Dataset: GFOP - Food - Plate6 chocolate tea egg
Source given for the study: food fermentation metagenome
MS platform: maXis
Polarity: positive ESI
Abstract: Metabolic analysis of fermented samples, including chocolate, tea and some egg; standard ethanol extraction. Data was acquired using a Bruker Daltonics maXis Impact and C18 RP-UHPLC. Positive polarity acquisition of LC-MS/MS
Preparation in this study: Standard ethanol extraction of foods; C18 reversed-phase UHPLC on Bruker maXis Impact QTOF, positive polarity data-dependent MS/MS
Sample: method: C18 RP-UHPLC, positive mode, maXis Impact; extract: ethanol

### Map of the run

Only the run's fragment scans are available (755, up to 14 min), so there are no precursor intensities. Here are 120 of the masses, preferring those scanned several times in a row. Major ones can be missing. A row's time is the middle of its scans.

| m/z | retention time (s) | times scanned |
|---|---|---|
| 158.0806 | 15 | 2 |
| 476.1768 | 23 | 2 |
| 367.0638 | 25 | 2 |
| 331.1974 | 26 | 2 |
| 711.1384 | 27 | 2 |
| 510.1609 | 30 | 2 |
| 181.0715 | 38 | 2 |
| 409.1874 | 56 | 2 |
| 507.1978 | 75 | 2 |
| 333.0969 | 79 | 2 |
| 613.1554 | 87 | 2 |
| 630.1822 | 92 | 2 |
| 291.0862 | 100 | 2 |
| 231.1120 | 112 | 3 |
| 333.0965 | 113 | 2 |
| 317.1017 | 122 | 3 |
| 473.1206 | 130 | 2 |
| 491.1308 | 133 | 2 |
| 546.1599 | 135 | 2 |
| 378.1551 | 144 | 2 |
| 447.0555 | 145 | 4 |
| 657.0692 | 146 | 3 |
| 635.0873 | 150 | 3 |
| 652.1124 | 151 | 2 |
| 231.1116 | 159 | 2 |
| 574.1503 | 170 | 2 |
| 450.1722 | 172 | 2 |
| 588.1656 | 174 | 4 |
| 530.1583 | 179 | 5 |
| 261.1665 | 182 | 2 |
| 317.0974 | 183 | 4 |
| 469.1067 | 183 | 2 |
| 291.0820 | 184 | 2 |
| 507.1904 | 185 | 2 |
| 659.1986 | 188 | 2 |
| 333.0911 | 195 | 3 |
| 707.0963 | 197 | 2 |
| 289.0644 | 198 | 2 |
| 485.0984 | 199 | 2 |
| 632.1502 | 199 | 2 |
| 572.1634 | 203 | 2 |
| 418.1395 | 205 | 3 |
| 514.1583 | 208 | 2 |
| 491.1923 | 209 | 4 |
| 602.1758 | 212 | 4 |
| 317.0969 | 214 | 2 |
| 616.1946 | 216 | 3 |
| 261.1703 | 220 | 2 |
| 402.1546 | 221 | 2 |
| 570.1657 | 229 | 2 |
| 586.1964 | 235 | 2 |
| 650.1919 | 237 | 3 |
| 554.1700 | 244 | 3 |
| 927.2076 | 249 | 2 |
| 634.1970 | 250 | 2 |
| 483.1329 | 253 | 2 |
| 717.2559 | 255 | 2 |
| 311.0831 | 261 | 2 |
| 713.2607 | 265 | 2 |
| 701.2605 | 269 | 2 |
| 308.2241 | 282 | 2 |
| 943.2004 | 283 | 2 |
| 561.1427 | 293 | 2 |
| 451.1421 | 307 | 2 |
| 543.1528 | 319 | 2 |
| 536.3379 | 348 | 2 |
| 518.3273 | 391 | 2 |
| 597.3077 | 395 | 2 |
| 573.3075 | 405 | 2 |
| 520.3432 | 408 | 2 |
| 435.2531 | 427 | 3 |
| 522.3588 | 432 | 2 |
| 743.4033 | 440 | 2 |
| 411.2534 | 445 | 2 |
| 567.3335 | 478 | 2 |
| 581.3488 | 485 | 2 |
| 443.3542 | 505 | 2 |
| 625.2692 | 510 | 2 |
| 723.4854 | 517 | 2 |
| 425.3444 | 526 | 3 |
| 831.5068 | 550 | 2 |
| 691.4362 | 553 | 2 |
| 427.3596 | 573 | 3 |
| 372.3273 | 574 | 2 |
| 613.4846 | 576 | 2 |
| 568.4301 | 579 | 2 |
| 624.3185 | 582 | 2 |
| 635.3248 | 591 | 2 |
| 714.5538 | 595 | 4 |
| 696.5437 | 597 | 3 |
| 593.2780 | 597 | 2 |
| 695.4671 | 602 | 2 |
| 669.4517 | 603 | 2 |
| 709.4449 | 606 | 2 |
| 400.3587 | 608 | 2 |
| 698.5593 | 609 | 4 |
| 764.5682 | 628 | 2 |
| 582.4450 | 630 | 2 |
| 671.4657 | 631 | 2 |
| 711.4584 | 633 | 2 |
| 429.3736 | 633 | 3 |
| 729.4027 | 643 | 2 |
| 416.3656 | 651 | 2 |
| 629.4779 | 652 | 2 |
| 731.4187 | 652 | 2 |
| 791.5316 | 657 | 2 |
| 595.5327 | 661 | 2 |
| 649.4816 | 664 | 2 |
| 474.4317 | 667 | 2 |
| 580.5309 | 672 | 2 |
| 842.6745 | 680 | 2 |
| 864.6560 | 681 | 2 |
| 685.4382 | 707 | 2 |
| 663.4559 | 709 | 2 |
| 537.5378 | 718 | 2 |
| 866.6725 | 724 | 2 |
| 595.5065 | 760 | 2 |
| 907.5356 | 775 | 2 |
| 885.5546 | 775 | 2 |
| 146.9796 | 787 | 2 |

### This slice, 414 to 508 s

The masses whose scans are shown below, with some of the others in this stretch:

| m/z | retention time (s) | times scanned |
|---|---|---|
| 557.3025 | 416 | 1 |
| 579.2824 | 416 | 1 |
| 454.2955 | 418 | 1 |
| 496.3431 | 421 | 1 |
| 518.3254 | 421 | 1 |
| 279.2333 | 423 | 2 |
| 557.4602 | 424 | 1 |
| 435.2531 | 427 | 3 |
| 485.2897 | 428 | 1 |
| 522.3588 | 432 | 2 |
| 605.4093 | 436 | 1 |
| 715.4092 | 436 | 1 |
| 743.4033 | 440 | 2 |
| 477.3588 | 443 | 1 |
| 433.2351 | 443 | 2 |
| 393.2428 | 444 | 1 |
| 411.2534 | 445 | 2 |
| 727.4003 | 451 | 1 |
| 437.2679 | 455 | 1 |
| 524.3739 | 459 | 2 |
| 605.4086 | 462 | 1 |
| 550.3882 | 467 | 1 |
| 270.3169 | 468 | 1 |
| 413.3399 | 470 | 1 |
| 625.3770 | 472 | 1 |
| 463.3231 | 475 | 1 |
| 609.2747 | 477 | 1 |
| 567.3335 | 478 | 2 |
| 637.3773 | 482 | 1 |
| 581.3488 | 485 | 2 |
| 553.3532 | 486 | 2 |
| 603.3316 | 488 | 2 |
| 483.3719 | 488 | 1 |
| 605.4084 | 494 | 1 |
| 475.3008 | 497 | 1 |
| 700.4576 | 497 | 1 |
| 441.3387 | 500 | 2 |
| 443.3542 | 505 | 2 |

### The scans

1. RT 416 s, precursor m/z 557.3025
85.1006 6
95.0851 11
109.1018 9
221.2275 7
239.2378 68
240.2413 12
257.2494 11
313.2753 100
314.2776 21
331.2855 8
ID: Fragment formulas: 313.2753 C19H37O3+, 239.2378 C16H31O+. Tentatively the lipid SQMG 16:0 (C25H48O11S, [M+H]+).

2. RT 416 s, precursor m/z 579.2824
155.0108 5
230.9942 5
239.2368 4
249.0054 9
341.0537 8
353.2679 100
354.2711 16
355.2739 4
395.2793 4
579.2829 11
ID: Elutes with scan 1, and together they fit one molecule, C25H48O11S, as [M+H]+ there and [M+Na]+ here. Probably SQMG 16:0, C25H48O11S, as [M+Na]+.

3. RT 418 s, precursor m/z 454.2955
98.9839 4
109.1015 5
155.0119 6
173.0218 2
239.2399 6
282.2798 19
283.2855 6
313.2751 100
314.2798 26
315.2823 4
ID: Fragment formulas: 313.2751 C19H37O3+, 282.2798 C18H36NO+, 109.1015 C8H13+. Fragments are those of a lysophosphatidylethanolamine. Mass fits LPE 16:0, C21H44NO7P, as [M+H]+. Branching and the place of the chain on the backbone are not determined.

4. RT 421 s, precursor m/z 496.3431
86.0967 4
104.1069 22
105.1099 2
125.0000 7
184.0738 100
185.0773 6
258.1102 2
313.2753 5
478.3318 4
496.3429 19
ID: Fragment formulas: 478.3318 C24H49NO6P+, 313.2753 C19H37O3+, 125.0000 C2H6O4P+, 104.1069 C5H14NO+, 86.0967 C5H12N+. lysophosphatidylcholine; LPC 16:0; C24H50NO7P; [M+H]+. Branching and the place of the chain on the backbone are not determined.

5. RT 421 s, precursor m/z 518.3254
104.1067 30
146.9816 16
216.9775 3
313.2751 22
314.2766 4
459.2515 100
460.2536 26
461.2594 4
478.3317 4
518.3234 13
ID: Elutes with scan 4, and together they fit one molecule, C24H50NO7P, as [M+H]+ there and [M+Na]+ here. Level 3: C24H50NO7P | [M+Na]+ | LPC 16:0 or isomer. The spectrum gives chain length, not branching or attachment site. Belongs to lysophosphatidylcholine.

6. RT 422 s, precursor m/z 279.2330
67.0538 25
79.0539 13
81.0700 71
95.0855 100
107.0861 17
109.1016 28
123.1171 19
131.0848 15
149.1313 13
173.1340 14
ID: Fragments: 109.1016 C8H13+, 95.0855 C7H11+, 81.0700 C6H9+, 67.0538 C5H7+. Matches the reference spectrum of FA 18:3: C18H30O2, ion [M+H]+. Double-bond position and branching are not determined. Class: fatty acid.

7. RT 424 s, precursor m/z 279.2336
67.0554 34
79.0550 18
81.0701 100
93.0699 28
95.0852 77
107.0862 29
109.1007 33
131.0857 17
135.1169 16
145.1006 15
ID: Assigned ions: 95.0852 C7H11+, 81.0701 C6H9+, 67.0554 C5H7+. FA 18:3, C18H30O2, [M+H]+ (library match). The chain is known only by its carbons and double bonds. (fatty acid)

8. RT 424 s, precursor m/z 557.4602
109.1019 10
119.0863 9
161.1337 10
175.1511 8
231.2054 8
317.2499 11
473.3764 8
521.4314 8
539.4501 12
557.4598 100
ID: Appears at about the same time as scan 6, and together they fit one molecule, C18H30O2, as [M+H]+ there and [2M+H]+ here. So this ion is probably C36H61O4+.

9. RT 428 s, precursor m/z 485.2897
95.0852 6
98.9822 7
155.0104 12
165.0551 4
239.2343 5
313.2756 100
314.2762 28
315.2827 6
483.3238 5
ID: Fragment formulas: 313.2756 C19H37O3+, 239.2343 C16H31O+, 155.0104 C3H8O5P+. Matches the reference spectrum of LPG 16:0: C22H45O9P, ion [M+H]+. The spectrum gives chain length, not branching or attachment site.

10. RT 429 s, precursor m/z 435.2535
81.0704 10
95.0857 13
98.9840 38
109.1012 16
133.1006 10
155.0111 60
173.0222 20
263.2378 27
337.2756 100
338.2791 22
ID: Neutral losses: H3PO4 to 337.2756. Probably LPA 18:2, C21H39O7P, as [M+H]+. This scan alone may not settle the call.

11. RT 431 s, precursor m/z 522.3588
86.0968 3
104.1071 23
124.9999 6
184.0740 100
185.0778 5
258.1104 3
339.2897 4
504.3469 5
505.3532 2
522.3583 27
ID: Peaks explained: 504.3469 C26H51NO6P+, 124.9999 C2H6O4P+, 104.1071 C5H14NO+. Level 3: LPC 18:1 | C26H52NO7P | [M+H]+. The chain is known only by its carbons and double bonds.

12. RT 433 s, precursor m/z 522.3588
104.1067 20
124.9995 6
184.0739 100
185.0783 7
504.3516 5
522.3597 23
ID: Fragment formulas: 124.9995 C2H6O4P+, 104.1067 C5H14NO+. LPC 18:1, C26H52NO7P, [M+H]+; lysophosphatidylcholine by its class-specific fragments. Double-bond position and branching are not determined.

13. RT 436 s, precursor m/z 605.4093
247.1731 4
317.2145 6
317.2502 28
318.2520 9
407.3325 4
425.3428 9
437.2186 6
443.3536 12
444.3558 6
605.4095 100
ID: Neutral losses: C6H10O5 to 443.3536, C6H12O6 to 425.3428. Candidate ion formulas, none certain: C36H53N4O4+ 0.14; C32H61O8S+ 0.12.

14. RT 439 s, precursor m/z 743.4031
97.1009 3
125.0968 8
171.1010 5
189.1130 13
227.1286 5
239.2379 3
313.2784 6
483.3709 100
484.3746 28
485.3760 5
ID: Peaks explained: 227.1286 C12H19O4+, 189.1130 C9H17O4+, 171.1010 C9H15O3+, 125.0968 C8H13O+. Tentatively the lipid PI 25:1;O2 (C34H63O15P, [M+H]+).

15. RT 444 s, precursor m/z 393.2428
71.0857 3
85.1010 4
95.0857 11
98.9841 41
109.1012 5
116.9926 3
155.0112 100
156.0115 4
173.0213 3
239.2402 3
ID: Assigned product ions: 109.1012 C8H13+, 98.9841 H4O4P+, 95.0857 C7H11+. Ion formula C19H38O6P+; adduct and structure open.

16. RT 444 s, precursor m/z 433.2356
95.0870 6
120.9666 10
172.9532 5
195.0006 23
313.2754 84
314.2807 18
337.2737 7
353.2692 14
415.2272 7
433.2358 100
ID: Neutral losses: HPO3 to 353.2692. Assigned product ions: 353.2692 C19H38NaO4+, 337.2737 C19H38NaO3+, 120.9666 C2H2O4P+, 95.0870 C7H11+. Ion formula C19H39NaO7P+; adduct and structure open.

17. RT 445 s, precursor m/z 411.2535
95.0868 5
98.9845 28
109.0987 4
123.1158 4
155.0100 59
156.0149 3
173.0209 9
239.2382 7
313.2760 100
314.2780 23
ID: Neutral losses: H3PO4 to 313.2760. Probably LPA 16:0, C19H39O7P, as [M+H]+. This scan alone may not settle the call.

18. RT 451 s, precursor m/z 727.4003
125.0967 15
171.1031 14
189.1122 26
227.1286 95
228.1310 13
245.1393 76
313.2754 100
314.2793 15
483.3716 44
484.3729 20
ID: Peaks explained: 483.3716 C28H51O6+, 313.2754 C19H37O3+, 245.1393 C12H21O5+, 227.1286 C12H19O4+, 189.1122 C9H17O4+, 125.0967 C8H13O+. Tentatively the lipid SQDG 25:1;O2 (C34H62O14S, [M+H]+).

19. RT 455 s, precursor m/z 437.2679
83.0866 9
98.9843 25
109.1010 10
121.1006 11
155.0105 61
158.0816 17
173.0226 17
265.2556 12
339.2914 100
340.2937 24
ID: The precursor loses H3O4P (phosphoric acid) to 339.2914. Level 3: C21H41O7P | [M+H]+ | LPA 18:1 or isomer. The chain is known only by its carbons and double bonds.

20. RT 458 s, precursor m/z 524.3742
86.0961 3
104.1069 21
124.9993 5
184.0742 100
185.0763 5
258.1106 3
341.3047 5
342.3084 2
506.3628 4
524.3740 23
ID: Fragment formulas: 124.9993 C2H6O4P+, 104.1069 C5H14NO+. [M+H]+ of LPC 18:0, C26H54NO7P (rule-based lipid annotation). The spectrum gives chain length, not branching or attachment site.

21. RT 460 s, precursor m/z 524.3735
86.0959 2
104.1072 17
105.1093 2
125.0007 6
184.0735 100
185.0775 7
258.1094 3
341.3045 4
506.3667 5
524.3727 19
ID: Assigned product ions: 125.0007 C2H6O4P+, 104.1072 C5H14NO+. lysophosphatidylcholine; LPC 18:0; C26H54NO7P; [M+H]+. The spectrum gives chain length, not branching or attachment site.

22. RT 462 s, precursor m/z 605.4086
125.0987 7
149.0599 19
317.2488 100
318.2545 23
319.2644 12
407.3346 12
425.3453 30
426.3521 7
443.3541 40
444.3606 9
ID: Neutral losses: C6H10O5 to 443.3541, C6H12O6 to 425.3453.

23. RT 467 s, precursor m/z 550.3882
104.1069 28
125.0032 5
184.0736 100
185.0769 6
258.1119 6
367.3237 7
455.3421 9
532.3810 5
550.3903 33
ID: Fragment formulas: 532.3810 C28H55NO6P+, 104.1069 C5H14NO+. Lipid: LPC 20:1 (C28H56NO7P, [M+H]+).

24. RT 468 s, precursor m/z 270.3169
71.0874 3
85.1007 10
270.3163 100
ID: Ion formula C18H40N+; adduct and structure open. Class: Organonitrogen compounds. This scan alone may not settle the call.

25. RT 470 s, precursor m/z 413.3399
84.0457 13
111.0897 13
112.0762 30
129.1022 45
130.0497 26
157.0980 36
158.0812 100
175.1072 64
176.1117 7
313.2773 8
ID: Fragment formulas: 175.1072 C7H15N2O3+, 158.0812 C7H12NO3+, 157.0980 C7H13N2O2+, 130.0497 C5H8NO3+, 129.1022 C6H13N2O+, 112.0762 C6H10NO+. Likely 5-(ethylamino)-2-(hexadecanoylamino)-5-oxopentanoic acid, CCCCCCCCCCCCCCCC(=O)NC(CCC(=O)NCC)C(=O)O or a close isomer (C23H44N2O4, [M+H]+). Class: Carboxylic acids and derivatives.

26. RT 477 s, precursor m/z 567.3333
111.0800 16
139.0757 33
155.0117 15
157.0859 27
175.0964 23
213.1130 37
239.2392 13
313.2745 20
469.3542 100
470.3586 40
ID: Neutral losses: H3PO4 to 469.3542.

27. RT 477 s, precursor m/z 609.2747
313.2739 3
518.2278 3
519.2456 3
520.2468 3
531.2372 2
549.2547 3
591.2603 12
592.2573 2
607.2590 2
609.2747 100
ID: Neutral losses: H2O to 591.2603, C2H4O2 to 549.2547. Candidate ion formulas, none certain: C40H37N2O4+ 0.55; C31H45O10S+ 0.18; C31H42N2NaO9+ 0.17. If right, neutral C40H36N2O4, [M+H]+. If C40H37N2O4+: fragment formulas: 591.2603 C40H35N2O3+, 549.2547 C38H33N2O2+, 520.2468 C34H34NO4+.

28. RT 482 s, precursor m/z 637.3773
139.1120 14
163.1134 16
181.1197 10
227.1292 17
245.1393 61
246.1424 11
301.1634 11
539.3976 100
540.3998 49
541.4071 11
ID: Neutral losses: H3PO4 to 539.3976. Candidate ion formulas, none certain: C35H57O8S+ 0.15.

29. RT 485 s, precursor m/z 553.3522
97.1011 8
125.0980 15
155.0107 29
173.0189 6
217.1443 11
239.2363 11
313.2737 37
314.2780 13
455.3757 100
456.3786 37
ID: Neutral losses: H3PO4 to 455.3757. Fragments: 455.3757 C27H51O5+, 313.2737 C19H37O3+, 239.2363 C16H31O+. Tentatively the lipid PA 24:0;O (C27H53O9P, [M+H]+).

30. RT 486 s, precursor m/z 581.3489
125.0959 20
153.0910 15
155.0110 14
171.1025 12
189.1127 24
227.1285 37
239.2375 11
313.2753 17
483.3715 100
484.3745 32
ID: Neutral losses: H3PO4 to 483.3715. Assigned product ions: 483.3715 C28H51O6+, 313.2753 C19H37O3+, 227.1285 C12H19O4+, 189.1127 C9H17O4+, 153.0910 C9H13O2+, 125.0959 C8H13O+. Tentatively the lipid PA 25:1;O2 (C28H53O10P, [M+H]+).

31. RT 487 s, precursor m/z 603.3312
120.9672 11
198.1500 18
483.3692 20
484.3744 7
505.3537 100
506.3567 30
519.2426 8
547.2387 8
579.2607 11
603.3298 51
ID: Appears at about the same time as scan 30, and together they fit one molecule, C28H53O10P, as [M+H]+ there and [M+Na]+ here. Neutral losses: H3PO4 to 505.3537. Assigned ions: 505.3537 C28H50NaO6+, 483.3692 C26H52NaO6+. Tentatively the lipid PA 25:1;O2 (C28H53O10P, [M+Na]+).

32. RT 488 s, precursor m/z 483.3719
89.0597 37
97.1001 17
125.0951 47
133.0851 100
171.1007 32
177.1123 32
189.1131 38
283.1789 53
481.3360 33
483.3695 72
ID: Low-mass fragments fit 97.1001 C7H13+, 89.0597 C4H9O2+.

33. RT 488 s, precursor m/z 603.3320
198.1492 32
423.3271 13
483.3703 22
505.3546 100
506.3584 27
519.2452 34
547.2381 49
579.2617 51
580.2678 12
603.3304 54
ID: Appears at about the same time as scan 30, and the two masses fit one molecule, C28H53O10P, as [M+H]+ there and [M+Na]+ here. Neutral losses: H3PO4 to 505.3546. Tentatively the lipid PA 25:1;O2 (C28H53O10P, [M+Na]+). This scan alone may not settle the call.

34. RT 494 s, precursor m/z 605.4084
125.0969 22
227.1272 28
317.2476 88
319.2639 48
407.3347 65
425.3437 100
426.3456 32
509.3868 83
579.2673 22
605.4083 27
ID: Neutral losses: C6H12O6 to 425.3437. Peaks explained: 425.3437 C29H45O2+, 317.2476 C21H33O2+. Ion formula probably C35H57O8+.

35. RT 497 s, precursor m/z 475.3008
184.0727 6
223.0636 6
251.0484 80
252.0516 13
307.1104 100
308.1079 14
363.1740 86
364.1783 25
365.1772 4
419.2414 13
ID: Fragment formulas: 363.1740 C20H28O4P+, 307.1104 C16H20O4P+. Likely formula C28H43O4P ([M+H]+, ion C28H44O4P+). Class: Organic phosphoric acids and derivatives.

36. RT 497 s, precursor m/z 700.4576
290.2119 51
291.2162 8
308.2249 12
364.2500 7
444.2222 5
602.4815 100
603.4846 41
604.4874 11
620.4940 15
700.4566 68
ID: Neutral losses: H3PO4 to 602.4815. Candidate ion formulas, none certain: C37H67NO9P+ 0.12.

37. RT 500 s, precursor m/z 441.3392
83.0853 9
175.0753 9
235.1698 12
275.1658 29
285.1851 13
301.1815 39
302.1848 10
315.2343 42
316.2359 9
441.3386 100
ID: Fragments: 315.2343 C21H31O2+, 301.1815 C19H25O3+, 275.1658 C17H23O3+. Ion formula probably C29H45O3+.

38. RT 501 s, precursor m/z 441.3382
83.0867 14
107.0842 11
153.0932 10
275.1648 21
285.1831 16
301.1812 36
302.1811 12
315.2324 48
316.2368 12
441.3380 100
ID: Assigned product ions: 315.2324 C21H31O2+, 301.1812 C19H25O3+. Ion formula probably C29H45O3+.

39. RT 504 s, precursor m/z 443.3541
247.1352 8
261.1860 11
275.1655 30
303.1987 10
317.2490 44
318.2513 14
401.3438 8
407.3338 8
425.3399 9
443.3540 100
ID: Neutral losses: H2O to 425.3399, 2 H2O to 407.3338, C2H2O to 401.3438. Candidate ion formulas, none certain: C29H47O3+ 0.84. If C29H47O3+: assigned ions: 425.3399 C29H45O2+, 317.2490 C21H33O2+, 275.1655 C17H23O3+, 261.1860 C17H25O2+.

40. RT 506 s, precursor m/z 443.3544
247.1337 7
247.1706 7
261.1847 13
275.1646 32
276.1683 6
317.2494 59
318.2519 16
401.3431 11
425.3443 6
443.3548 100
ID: Neutral losses: H2O to 425.3443, C2H2O to 401.3431. Candidate ion formulas, none certain: C29H47O3+ 0.82. If C29H47O3+: assigned ions: 401.3431 C27H45O2+, 317.2494 C21H33O2+, 275.1646 C17H23O3+, 261.1847 C17H25O2+, 247.1706 C16H23O2+, 247.1337 C15H19O3+.

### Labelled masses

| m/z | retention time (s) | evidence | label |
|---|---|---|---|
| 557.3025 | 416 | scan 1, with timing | probably [M+H]+ of the molecule that gives 579.2824 (likely SQMG 16:0) |
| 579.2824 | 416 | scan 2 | likely SQMG 16:0, C25H48O11S [M+Na]+ |
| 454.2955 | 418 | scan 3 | LPE 16:0, C21H44NO7P [M+H]+ |
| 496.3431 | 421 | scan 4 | LPC 16:0, C24H50NO7P [M+H]+ |
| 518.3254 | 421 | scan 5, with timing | probably [M+Na]+ of the molecule that gives 496.3431 (LPC 16:0) |
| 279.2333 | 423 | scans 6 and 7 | putatively FA 18:3, C18H30O2 [M+H]+ |
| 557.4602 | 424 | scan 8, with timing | probably [2M+H]+ of the molecule that gives 279.2333 (putatively FA 18:3) |
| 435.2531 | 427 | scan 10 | likely LPA 18:2, C21H39O7P [M+H]+ |
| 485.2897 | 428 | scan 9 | putatively LPG 16:0, C22H45O9P [M+H]+ |
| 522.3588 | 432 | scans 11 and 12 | LPC 18:1, C26H52NO7P [M+H]+ |
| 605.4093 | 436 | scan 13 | unknown |
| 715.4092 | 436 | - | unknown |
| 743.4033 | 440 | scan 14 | tentatively PI 25:1;O2, C34H63O15P [M+H]+ |
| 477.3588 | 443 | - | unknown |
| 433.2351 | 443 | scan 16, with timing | probably [M+Na]+ of the molecule that gives 411.2534 (likely LPA 16:0) |
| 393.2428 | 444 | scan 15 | C19H38O6P+ |
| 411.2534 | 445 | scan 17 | likely LPA 16:0, C19H39O7P [M+H]+ |
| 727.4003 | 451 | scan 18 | tentatively SQDG 25:1;O2, C34H62O14S [M+H]+ |
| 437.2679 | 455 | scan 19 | tentatively LPA 18:1 or an isomer, C21H41O7P [M+H]+ |
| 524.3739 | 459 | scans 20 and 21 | LPC 18:0, C26H54NO7P [M+H]+ |
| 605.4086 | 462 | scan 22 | unknown |
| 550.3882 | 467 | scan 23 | LPC 20:1, C28H56NO7P [M+H]+ |
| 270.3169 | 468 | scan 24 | probably C18H40N+ |
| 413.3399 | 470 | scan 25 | likely 5-(ethylamino)-2-(hexadecanoylamino)-5-oxopentanoic acid or an isomer, C23H44N2O4 [M+H]+ |
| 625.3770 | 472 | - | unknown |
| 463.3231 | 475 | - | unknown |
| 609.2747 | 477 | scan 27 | unknown |
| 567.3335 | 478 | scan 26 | unknown |
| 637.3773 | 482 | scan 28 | unknown |
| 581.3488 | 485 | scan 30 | tentatively PA 25:1;O2, C28H53O10P [M+H]+ |
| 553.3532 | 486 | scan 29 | tentatively PA 24:0;O, C27H53O9P [M+H]+ |
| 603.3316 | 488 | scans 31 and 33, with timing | probably [M+Na]+ of the molecule that gives 581.3488 (tentatively PA 25:1;O2) |
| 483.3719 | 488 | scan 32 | unknown |
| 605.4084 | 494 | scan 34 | tentatively C35H57O8+ |
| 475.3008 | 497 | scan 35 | probably C28H43O4P [M+H]+ |
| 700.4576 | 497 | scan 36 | unknown |
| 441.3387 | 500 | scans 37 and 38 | tentatively C29H45O3+ |
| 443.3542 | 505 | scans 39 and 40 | unknown |

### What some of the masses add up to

- At 416 s, 2 masses probably come from one molecule, likely SQMG 16:0 (C25H48O11S): 579.2824 [M+Na]+ and 557.3025 [M+H]+.
- At 421 s, 2 masses probably come from one molecule, LPC 16:0 (C24H50NO7P): 496.3431 [M+H]+ and 518.3254 [M+Na]+.
- At 423 s, 2 masses probably come from one molecule, putatively FA 18:3 (C18H30O2): 279.2333 [M+H]+ and 557.4602 [2M+H]+.
- At 445 s, 2 masses probably come from one molecule, likely LPA 16:0 (C19H39O7P): 411.2534 [M+H]+ and 433.2351 [M+Na]+.
- At 485 s, 2 masses probably come from one molecule, tentatively PA 25:1;O2 (C28H53O10P): 581.3488 [M+H]+ and 603.3316 [M+Na]+.